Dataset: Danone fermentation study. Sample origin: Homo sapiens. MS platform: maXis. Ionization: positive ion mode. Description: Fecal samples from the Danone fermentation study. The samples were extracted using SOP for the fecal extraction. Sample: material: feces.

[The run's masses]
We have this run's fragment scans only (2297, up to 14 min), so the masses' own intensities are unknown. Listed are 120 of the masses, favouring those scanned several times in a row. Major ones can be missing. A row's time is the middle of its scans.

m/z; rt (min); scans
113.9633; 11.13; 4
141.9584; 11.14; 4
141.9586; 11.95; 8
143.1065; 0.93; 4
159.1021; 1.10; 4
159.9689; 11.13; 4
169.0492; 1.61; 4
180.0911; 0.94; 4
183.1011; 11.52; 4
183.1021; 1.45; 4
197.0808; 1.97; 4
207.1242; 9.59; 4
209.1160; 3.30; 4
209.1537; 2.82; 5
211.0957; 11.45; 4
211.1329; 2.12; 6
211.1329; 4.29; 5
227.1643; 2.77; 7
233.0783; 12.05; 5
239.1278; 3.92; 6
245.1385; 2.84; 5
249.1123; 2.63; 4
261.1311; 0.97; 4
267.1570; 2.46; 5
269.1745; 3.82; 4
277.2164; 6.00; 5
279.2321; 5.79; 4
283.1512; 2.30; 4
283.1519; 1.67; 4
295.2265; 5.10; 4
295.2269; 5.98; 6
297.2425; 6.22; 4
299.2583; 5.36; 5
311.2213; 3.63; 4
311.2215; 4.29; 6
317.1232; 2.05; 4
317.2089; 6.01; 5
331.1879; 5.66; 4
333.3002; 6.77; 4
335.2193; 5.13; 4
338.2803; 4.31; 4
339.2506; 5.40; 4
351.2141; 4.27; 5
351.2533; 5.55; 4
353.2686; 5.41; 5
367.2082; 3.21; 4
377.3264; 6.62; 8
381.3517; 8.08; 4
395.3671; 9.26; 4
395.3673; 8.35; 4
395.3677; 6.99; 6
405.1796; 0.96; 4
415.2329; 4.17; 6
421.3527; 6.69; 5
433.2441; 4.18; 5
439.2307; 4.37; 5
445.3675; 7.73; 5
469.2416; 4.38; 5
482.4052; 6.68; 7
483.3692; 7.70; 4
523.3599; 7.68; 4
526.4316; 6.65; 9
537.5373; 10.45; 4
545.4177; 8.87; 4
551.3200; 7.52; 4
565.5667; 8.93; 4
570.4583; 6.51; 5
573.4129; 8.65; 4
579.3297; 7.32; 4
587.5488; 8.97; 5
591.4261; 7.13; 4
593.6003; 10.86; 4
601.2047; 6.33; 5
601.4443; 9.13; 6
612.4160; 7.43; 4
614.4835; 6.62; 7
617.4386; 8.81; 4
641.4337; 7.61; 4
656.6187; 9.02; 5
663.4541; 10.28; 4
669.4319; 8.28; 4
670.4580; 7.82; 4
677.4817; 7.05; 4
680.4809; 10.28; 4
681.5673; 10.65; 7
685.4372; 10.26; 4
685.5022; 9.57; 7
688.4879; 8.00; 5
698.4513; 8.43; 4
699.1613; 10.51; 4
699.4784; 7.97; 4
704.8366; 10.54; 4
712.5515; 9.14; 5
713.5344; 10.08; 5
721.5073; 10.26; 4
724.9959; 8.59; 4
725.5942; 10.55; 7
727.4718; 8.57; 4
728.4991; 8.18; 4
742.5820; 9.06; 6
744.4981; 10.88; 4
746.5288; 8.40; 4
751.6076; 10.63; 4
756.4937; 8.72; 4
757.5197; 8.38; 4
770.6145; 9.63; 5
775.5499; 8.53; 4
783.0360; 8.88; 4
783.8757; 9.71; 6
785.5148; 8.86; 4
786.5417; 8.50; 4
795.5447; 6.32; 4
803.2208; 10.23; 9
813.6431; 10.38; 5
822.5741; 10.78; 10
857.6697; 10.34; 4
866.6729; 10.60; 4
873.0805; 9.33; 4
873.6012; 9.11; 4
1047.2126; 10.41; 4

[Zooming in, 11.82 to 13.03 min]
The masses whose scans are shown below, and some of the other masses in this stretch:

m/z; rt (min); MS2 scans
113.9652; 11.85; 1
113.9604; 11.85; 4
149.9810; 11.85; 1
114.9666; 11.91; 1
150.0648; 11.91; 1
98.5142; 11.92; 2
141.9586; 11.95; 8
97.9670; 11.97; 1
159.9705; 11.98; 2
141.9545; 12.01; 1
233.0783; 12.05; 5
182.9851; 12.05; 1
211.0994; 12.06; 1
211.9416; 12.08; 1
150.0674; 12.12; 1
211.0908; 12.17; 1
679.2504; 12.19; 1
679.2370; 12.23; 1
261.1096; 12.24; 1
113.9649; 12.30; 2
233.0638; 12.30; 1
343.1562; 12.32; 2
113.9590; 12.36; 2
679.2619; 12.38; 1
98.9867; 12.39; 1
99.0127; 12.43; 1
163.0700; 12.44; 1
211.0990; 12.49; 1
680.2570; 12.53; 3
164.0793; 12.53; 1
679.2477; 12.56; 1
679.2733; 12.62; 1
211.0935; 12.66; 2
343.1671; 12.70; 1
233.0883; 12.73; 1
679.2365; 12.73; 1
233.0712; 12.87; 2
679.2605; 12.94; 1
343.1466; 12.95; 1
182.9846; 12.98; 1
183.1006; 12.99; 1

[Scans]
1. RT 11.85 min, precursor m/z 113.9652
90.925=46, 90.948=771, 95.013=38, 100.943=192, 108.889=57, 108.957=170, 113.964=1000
Reads as iron adduct ion (FeC2H4NO+).

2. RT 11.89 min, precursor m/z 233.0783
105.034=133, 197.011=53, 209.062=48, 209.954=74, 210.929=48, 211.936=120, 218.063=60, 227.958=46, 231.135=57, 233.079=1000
Tentative composition C11H14NaO4+. This scan alone may not settle the call.

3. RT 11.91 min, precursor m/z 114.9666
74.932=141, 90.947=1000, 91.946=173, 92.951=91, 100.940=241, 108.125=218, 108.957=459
Likely inorganic or metal-containing ion.

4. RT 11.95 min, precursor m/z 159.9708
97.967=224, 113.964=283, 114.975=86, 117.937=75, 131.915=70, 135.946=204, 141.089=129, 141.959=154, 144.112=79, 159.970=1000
Likely inorganic or metal-containing ion.

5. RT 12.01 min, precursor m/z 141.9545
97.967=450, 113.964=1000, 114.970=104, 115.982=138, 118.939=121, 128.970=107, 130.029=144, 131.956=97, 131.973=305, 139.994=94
Likely inorganic or metal-containing ion.

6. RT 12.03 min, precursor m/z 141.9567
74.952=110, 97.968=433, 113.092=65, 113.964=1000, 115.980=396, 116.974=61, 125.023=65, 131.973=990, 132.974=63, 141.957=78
Likely inorganic or metal-containing ion.

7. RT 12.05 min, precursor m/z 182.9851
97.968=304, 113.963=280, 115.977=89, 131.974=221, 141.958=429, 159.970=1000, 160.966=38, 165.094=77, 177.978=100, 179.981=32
Likely inorganic or metal-containing ion.

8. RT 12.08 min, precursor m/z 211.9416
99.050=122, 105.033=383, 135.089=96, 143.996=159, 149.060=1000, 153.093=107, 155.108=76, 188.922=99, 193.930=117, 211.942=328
Losses from the precursor: H2O to 193.930.

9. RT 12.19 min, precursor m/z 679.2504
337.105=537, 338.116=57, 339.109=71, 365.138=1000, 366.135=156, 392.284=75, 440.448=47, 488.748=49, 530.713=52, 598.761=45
Ranked ion formulas (unconfirmed): C27H43N4O14S+ 0.19.

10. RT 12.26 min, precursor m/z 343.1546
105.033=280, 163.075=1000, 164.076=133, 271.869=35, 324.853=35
[M+H]+ of C20H22O5; probably Di(propylene glycol) dibenzoate, CC(COCC(C)OC(=O)c1ccccc1)OC(=O)c1ccccc1 or a near isomer. Class: Benzene and substituted derivatives. This scan alone may not settle the call.
Peak assignments:
- 105.033 = C7H5O+
- 163.075 = C10H11O2+
Ranked candidates for C20H22O5 [M+H]+:
- Di(propylene glycol) dibenzoate, CC(COCC(C)OC(=O)c1ccccc1)OC(=O)c1ccccc1: 39%
- 2-(2-benzoyloxypropoxy)propyl benzoate, CC(COC(=O)c1ccccc1)OCC(C)OC(=O)c1ccccc1: 9%
- 3-(3-benzoyloxypropoxy)propyl benzoate, O=C(OCCCOCCCOC(=O)c1ccccc1)c1ccccc1: 8%
- 2-(1-benzoyloxypropan-2-yloxy)propyl benzoate, CC(COC(=O)c1ccccc1)OC(C)COC(=O)c1ccccc1: 7%
- not listed: 37%

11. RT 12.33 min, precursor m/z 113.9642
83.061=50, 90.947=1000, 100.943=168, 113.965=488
Reads as iron adduct ion (FeC2H4NO+). This scan alone may not settle the call.

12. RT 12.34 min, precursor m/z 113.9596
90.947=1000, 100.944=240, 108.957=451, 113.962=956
Likely inorganic or metal-containing ion.

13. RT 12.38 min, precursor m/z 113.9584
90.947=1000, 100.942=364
Likely inorganic or metal-containing ion. This scan alone may not settle the call.

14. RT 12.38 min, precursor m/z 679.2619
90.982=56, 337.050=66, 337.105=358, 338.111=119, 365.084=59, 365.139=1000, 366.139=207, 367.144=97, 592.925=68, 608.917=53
Ranked ion formulas (unconfirmed): C37H40N2NaO9+ 0.13.

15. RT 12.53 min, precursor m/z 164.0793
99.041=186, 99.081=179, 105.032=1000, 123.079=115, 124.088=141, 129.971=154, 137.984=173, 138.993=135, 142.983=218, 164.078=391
Low-mass fragments fit 99.081 C6H11O+.

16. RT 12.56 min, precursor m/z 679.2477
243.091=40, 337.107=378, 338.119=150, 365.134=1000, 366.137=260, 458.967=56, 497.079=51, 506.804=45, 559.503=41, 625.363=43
Tentative composition C35H35N8O5S+. This scan alone may not settle the call.
Peak assignments:
- 497.079 = C23H13N8O4S+
Ranked candidates for C35H34N8O5S [M+H]+:
- [C-]#[N+]C(=Cc1cc2c(s1)-c1ccc(N(C)CCOC(=O)NCc3ccc(COc4nc(N)nc5nc[nH]c45)cc3)cc1C2(C)C)C(=O)OC: 21%
- COC(=O)C(C#N)=Cc1cc2c(s1)-c1ccc(N(C)CCOC(=O)NCc3ccc(COc4nc(N)nc5nc[nH]c45)cc3)cc1C2(C)C: 10%
- not listed: 69%

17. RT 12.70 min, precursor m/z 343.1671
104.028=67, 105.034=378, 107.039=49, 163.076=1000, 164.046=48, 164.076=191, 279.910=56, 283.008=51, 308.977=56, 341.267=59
Tentative composition C19H23N2O4+. This scan alone may not settle the call.
Peak assignments:
- 105.034 = C7H5O+
- 163.076 = C10H11O2+

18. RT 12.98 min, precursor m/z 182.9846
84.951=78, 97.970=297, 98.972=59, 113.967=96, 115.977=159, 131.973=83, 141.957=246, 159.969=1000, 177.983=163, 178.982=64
Likely inorganic or metal-containing ion.

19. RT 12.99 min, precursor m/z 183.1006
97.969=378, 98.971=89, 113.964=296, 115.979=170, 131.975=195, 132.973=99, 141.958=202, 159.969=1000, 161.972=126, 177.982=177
Likely inorganic or metal-containing ion.

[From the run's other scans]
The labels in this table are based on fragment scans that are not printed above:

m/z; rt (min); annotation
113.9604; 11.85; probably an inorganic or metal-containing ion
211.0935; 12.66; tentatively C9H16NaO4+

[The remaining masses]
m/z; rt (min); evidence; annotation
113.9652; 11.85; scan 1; probably an iron adduct ion
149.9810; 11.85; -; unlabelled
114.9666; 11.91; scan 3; probably an inorganic or metal-containing ion
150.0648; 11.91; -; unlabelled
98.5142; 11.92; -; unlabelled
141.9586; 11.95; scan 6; probably an inorganic or metal-containing ion
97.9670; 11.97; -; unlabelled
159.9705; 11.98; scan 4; probably an inorganic or metal-containing ion
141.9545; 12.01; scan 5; probably an inorganic or metal-containing ion
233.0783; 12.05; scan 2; tentatively C11H14NaO4+
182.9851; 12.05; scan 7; probably an inorganic or metal-containing ion
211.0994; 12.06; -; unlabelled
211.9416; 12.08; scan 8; unlabelled
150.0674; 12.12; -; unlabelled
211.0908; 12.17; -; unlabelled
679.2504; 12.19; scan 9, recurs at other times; unlabelled (perhaps background, or a peak's tail)
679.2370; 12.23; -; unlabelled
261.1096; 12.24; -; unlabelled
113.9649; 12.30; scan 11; probably an iron adduct ion
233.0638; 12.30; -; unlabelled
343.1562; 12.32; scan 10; likely Di(propylene glycol) dibenzoate or an isomer, C20H22O5 [M+H]+, usually a lab contaminant
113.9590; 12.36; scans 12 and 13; probably an inorganic or metal-containing ion
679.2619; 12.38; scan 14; unlabelled
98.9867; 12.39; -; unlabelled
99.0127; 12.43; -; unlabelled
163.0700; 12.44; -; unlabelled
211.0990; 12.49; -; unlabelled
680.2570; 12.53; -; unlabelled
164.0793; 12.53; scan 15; unlabelled
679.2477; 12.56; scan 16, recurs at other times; tentatively C35H35N8O5S+ (perhaps background, or a peak's tail)
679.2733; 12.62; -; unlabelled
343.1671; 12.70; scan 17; tentatively C19H23N2O4+
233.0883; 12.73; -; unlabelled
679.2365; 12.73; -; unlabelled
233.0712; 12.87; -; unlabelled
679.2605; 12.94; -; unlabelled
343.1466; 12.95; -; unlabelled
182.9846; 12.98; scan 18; probably an inorganic or metal-containing ion
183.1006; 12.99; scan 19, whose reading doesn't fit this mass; unlabelled